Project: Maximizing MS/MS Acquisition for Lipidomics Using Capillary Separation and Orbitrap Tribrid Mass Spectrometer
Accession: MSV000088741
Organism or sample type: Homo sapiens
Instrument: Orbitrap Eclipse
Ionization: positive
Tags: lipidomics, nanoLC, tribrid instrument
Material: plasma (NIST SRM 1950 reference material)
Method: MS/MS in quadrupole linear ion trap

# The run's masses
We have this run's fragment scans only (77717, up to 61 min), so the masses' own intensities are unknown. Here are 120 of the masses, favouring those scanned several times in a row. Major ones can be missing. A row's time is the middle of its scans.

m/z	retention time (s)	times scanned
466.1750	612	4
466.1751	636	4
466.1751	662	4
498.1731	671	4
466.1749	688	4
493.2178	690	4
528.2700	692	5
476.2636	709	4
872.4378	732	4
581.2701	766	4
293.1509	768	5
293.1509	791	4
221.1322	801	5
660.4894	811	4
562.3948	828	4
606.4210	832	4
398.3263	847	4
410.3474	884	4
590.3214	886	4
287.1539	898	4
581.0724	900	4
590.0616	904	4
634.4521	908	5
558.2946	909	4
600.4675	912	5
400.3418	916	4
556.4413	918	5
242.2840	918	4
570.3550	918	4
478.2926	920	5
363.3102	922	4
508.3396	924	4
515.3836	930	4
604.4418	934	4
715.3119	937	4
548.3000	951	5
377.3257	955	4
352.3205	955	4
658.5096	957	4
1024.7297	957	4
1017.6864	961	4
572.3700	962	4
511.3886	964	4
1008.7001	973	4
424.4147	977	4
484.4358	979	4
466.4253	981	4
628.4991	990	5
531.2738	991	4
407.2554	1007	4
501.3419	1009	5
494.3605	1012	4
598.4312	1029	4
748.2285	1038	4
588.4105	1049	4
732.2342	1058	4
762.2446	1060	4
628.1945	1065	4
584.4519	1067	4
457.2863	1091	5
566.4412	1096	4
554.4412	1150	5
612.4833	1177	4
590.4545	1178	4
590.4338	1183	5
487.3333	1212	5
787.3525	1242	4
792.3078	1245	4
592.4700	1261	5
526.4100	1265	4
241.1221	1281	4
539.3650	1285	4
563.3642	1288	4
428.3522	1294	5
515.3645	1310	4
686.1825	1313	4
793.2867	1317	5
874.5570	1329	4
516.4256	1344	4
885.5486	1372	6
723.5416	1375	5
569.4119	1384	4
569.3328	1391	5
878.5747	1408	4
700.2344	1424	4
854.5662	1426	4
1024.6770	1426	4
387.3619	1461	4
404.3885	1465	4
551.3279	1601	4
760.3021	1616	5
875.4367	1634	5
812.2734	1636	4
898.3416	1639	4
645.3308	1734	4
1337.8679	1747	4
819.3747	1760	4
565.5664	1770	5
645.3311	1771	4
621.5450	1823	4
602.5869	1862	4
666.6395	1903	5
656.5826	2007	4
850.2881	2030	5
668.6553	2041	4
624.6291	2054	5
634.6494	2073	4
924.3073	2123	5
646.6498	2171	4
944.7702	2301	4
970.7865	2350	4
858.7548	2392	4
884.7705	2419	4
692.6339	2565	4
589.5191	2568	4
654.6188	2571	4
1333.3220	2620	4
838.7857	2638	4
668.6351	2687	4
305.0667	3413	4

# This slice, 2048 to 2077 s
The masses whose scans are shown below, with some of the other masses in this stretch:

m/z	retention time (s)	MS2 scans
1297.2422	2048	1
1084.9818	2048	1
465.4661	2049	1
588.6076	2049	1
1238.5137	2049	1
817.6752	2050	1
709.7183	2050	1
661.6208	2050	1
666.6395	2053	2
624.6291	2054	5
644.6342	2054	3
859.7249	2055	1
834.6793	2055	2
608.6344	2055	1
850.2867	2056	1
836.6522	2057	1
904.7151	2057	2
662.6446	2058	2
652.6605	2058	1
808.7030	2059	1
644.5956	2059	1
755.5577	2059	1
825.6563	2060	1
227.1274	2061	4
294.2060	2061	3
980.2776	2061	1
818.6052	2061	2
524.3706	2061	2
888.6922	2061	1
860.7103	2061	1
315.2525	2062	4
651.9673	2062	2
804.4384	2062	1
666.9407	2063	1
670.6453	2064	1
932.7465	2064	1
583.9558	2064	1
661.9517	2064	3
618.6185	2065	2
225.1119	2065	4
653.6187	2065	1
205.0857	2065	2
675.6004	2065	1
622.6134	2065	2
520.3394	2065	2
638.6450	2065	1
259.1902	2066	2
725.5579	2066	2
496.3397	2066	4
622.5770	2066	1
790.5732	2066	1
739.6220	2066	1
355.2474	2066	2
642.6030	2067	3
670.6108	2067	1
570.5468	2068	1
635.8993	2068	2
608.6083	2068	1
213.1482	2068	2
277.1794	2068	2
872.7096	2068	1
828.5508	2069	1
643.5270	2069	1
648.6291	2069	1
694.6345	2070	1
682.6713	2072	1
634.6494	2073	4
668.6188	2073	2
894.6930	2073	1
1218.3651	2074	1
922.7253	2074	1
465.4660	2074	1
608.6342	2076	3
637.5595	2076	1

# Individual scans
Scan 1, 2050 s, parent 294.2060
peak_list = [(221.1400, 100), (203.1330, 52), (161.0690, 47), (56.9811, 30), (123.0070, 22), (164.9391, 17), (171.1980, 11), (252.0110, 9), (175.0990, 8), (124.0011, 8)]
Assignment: Tentative composition C17H28NO3+.

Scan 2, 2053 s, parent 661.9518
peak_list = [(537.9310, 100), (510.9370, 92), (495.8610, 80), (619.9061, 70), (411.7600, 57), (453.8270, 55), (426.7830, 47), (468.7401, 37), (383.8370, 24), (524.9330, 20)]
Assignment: Likely inorganic or metal-containing ion. (p = 0.65)

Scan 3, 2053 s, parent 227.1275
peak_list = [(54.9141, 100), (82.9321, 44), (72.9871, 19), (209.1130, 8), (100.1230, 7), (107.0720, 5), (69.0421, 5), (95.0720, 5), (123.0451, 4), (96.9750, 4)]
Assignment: Ion formula C12H19O4+; adduct and structure open. A better scan would help confirm this. Some main peaks are unassigned, so the spectrum may be mixed.

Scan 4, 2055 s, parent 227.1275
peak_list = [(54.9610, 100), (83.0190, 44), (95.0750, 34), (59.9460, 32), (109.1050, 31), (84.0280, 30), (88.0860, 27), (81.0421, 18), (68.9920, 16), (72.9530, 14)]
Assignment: Tentative composition C12H19O4+. A better scan would help confirm this. Some main peaks are unassigned, so the spectrum may be mixed.

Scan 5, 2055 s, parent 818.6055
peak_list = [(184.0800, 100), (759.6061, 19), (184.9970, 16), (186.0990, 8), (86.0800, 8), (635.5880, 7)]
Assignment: Tentative composition C48H85NO7P+. A better scan would help confirm this.

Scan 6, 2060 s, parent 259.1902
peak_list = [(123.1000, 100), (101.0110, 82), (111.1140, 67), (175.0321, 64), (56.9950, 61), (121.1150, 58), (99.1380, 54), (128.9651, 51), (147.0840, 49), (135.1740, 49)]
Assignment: Tentative composition C14H27O4+. Some main peaks are unassigned, so the spectrum may be mixed.

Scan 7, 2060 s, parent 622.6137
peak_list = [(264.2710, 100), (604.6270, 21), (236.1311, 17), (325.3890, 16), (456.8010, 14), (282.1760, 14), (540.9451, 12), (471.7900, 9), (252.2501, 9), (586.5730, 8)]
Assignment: Tentative composition C40H80NO3+.

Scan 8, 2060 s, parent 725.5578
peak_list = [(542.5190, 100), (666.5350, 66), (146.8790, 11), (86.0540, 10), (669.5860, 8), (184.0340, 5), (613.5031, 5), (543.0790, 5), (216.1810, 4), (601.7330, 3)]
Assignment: Tentative composition C39H79N2NaO6P+. Another ion of the same compound would help confirm this. (p = 0.89)

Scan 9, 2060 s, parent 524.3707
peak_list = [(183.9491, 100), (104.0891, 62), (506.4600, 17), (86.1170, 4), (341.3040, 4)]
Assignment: Ion formula C26H55NO7P+; adduct and structure open. Some main peaks are unassigned, so the spectrum may be mixed.

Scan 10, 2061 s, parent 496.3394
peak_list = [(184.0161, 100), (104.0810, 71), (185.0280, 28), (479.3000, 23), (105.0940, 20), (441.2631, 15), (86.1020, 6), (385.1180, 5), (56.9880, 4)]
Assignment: Tentative composition C24H51NO7P+. A better scan would help confirm this. Some main peaks are unassigned, so the spectrum may be mixed.

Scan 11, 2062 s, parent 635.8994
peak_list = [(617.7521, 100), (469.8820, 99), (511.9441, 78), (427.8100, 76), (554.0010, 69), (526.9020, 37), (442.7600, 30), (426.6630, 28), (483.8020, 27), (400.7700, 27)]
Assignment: Likely inorganic or metal-containing ion. (p = 0.65)

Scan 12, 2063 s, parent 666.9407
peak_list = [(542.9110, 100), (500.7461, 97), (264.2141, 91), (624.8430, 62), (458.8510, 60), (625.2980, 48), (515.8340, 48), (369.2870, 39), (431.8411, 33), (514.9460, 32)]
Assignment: Likely inorganic or metal-containing ion. (p = 0.65)

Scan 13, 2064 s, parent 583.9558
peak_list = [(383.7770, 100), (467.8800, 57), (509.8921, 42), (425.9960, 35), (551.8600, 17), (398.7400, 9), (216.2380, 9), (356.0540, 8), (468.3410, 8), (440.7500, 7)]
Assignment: Likely inorganic or metal-containing ion. (p = 0.65)

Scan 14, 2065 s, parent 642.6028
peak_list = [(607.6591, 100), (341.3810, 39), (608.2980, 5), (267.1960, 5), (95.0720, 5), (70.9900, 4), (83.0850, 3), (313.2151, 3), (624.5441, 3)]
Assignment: Tentative composition C39H80NO5+. Some main peaks are unassigned, so the spectrum may be mixed.

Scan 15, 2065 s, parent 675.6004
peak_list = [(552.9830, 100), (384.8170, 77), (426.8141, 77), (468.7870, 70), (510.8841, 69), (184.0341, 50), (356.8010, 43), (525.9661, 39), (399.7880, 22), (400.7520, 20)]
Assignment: Likely inorganic or metal-containing ion. (p = 0.65)

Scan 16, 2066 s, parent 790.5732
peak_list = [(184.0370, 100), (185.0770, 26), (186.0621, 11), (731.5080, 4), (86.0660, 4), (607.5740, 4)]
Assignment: Tentative composition C46H81NO7P+. (p = 0.69).
Peaks:
184.0370 = C4H11NO5P+

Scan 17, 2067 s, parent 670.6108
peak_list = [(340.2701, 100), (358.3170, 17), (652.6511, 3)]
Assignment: Tentative composition C42H81NNaO3+. Another ion of the same compound would help confirm this. Some main peaks are unassigned, so the spectrum may be mixed.

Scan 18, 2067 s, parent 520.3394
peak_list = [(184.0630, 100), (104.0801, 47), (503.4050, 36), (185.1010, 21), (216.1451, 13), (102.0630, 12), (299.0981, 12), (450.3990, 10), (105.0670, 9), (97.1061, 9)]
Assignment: Tentative composition C26H51NO7P+. A better scan would help confirm this. Some main peaks are unassigned, so the spectrum may be mixed.

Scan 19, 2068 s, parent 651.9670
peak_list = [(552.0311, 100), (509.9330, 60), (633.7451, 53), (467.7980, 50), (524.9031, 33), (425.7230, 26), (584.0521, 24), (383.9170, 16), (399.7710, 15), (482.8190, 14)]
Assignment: Likely inorganic or metal-containing ion. (p = 0.65)

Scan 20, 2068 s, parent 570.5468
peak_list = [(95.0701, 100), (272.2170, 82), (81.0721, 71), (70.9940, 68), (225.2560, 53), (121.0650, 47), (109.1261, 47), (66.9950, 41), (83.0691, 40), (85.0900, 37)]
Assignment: Unknown.

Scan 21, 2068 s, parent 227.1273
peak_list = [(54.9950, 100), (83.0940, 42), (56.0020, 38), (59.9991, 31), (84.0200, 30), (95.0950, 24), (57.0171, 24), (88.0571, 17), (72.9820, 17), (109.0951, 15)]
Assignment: Tentative composition C12H19O4+. A better scan would help confirm this. Some main peaks are unassigned, so the spectrum may be mixed.

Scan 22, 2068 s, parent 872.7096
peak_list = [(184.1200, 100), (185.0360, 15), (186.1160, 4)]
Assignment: Ion formula C50H99NO8P+; adduct and structure open. A better scan would help confirm this. Some main peaks are unassigned, so the spectrum may be mixed.

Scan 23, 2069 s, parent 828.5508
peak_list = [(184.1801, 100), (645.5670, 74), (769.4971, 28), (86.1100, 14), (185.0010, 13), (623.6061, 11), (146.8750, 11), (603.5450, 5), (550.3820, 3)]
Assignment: Tentative composition C46H80NNaO8P+. Another ion of the same compound would help confirm this.

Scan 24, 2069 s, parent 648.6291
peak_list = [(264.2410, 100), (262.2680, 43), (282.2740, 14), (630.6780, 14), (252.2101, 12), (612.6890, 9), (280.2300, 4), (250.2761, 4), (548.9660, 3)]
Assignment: Tentative composition C42H82NO3+. A better scan would help confirm this.

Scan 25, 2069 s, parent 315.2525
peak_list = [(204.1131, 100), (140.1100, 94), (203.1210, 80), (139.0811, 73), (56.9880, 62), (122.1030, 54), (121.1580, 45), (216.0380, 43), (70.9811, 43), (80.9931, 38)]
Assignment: Tentative composition C18H35O4+. A better scan would help confirm this. Some main peaks are unassigned, so the spectrum may be mixed.

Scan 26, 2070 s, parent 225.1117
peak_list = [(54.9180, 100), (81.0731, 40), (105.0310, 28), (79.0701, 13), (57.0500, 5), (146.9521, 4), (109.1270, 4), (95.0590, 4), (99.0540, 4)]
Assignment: Ion formula C12H17O4+; adduct and structure open. A better scan would help confirm this. Some main peaks are unassigned, so the spectrum may be mixed.

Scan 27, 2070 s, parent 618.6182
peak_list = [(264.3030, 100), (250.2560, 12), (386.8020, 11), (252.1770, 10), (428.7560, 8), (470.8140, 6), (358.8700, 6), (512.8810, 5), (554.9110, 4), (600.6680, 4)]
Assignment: Tentative composition C41H80NO2+. Some main peaks are unassigned, so the spectrum may be mixed.

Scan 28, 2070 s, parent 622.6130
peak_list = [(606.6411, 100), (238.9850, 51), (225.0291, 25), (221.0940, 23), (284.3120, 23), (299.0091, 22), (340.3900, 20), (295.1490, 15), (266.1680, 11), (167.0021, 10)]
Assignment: Tentative composition C40H80NO3+. A better scan would help confirm this. Some main peaks are unassigned, so the spectrum may be mixed.

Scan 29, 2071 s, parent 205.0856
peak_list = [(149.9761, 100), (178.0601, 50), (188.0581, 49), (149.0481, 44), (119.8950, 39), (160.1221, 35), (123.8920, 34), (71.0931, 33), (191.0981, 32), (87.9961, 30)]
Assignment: Losses from the precursor: NH3 to 188.0581.

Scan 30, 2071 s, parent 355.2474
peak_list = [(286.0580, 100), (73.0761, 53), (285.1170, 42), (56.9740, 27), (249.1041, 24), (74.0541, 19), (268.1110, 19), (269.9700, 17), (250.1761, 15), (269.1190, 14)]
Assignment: No confident match or formula.

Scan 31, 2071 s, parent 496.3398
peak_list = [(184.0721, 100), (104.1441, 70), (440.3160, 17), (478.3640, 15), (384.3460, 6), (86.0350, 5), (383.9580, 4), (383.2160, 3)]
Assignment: Tentative composition C24H51NO7P+.

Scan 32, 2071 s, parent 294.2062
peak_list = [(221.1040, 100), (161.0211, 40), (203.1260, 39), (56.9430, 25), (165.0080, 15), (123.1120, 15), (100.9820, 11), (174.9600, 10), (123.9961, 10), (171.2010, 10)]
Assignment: Tentative composition C17H28NO3+. Some main peaks are unassigned, so the spectrum may be mixed.

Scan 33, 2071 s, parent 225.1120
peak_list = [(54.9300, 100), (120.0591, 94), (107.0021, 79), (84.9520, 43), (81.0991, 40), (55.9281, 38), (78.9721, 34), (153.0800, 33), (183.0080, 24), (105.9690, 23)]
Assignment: Ion formula C12H17O4+; adduct and structure open. A better scan would help confirm this. Some main peaks are unassigned, so the spectrum may be mixed.

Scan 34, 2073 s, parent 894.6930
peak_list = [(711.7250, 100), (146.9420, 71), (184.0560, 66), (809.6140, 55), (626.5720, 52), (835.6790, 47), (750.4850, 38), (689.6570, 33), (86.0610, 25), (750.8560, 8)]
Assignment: Probably PC 42:1, C50H98NO8P, as [M+Na]+. Another ion of the same compound would help confirm this. (p = 0.82).
Peaks:
711.7250 = C49H93NO+•
626.5720 = C38H76NO5+

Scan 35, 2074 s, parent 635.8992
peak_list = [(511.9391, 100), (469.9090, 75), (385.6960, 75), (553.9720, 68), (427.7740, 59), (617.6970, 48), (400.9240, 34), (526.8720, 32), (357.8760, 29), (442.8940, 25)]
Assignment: Likely inorganic or metal-containing ion. (p = 0.65)

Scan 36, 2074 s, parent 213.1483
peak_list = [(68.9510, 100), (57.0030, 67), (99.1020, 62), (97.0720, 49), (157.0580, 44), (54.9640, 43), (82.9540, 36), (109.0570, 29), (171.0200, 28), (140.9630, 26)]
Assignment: Not annotated.

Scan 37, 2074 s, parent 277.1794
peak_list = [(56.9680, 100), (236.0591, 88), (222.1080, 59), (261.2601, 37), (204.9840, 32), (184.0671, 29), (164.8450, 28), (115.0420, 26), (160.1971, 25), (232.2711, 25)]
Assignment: Tentative composition C17H25O3+. Another ion of the same compound would help confirm this. Some main peaks are unassigned, so the spectrum may be mixed.

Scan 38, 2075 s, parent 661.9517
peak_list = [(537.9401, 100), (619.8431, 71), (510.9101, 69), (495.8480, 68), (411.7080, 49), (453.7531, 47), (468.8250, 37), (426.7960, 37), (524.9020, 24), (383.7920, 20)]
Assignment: Likely inorganic or metal-containing ion. (p = 0.65)

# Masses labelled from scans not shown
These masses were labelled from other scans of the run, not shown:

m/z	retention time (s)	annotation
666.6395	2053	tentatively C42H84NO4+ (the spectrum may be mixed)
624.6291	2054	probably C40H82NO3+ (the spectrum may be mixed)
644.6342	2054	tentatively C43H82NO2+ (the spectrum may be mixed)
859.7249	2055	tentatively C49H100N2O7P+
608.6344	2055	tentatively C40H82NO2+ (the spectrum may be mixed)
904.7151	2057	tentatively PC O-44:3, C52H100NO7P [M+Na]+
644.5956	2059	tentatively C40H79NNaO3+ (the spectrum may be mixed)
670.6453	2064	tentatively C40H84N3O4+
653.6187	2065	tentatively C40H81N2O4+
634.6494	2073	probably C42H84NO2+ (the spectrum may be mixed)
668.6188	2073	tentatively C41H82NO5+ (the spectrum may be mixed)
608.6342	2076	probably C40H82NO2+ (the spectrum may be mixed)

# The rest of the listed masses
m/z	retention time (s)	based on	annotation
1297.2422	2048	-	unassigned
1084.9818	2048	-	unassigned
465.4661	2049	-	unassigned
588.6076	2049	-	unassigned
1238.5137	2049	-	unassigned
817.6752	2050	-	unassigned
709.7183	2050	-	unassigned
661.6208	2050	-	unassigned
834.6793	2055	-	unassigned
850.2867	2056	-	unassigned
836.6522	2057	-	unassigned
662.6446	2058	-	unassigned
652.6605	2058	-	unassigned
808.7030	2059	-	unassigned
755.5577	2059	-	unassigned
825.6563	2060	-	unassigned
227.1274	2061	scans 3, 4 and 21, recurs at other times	probably C12H19O4+ (the spectrum may be mixed) (perhaps background, or a peak's tail)
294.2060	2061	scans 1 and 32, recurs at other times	tentatively C17H28NO3+ (perhaps background, or a peak's tail)
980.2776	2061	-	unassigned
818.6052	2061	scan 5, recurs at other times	tentatively C48H85NO7P+ (perhaps background, or a peak's tail)
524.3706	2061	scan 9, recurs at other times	probably C26H55NO7P+ (the spectrum may be mixed) (perhaps background, or a peak's tail)
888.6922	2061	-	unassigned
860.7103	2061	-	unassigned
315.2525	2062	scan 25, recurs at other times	tentatively C18H35O4+ (the spectrum may be mixed) (perhaps background, or a peak's tail)
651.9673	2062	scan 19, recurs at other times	probably an inorganic or metal-containing ion (perhaps background, or a peak's tail)
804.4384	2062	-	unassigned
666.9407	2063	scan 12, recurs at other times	probably an inorganic or metal-containing ion (perhaps background, or a peak's tail)
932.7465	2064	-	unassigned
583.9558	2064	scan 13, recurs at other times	probably an inorganic or metal-containing ion (perhaps background, or a peak's tail)
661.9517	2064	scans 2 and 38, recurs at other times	probably an inorganic or metal-containing ion (perhaps background, or a peak's tail)
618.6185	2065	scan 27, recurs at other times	tentatively C41H80NO2+ (the spectrum may be mixed) (perhaps background, or a peak's tail)
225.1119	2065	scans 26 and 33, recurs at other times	probably C12H17O4+ (the spectrum may be mixed) (perhaps background, or a peak's tail)
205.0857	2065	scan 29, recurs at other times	unassigned (perhaps background, or a peak's tail)
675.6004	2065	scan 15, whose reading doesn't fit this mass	unassigned
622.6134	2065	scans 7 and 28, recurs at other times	tentatively C40H80NO3+ (perhaps background, or a peak's tail)
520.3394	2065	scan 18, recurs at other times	tentatively C26H51NO7P+ (the spectrum may be mixed) (perhaps background, or a peak's tail)
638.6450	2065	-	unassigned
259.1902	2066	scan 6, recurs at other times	tentatively C14H27O4+ (the spectrum may be mixed) (perhaps background, or a peak's tail)
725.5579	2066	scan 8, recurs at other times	tentatively C39H79N2NaO6P+ (perhaps background, or a peak's tail)
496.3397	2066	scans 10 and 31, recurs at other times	tentatively C24H51NO7P+ (the spectrum may be mixed) (perhaps background, or a peak's tail)
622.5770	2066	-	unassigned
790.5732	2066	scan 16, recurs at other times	tentatively C46H81NO7P+ (perhaps background, or a peak's tail)
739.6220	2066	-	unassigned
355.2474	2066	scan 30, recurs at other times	unassigned (perhaps background, or a peak's tail)
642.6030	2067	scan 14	tentatively C39H80NO5+ (the spectrum may be mixed)
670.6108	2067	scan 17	tentatively C42H81NNaO3+ (the spectrum may be mixed)
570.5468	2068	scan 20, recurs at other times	unassigned (perhaps background, or a peak's tail)
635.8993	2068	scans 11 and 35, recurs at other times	probably an inorganic or metal-containing ion (perhaps background, or a peak's tail)
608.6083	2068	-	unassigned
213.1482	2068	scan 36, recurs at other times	unassigned (perhaps background, or a peak's tail)
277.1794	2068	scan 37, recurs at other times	tentatively C17H25O3+ (the spectrum may be mixed) (perhaps background, or a peak's tail)
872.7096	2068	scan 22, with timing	probably [M+H]+ of the molecule that gives 894.6930 (likely PC 42:1)
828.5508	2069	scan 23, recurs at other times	tentatively C46H80NNaO8P+ (perhaps background, or a peak's tail)
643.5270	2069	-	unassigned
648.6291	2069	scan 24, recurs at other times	tentatively C42H82NO3+ (perhaps background, or a peak's tail)
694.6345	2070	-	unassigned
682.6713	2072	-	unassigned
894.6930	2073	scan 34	likely PC 42:1, C50H98NO8P [M+Na]+
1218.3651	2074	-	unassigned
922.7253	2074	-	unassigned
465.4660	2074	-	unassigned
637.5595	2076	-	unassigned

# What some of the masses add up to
- At 2073 s, 2 masses probably come from one molecule, likely PC 42:1 (C50H98NO8P): 894.6930 [M+Na]+ and 872.7096 [M+H]+.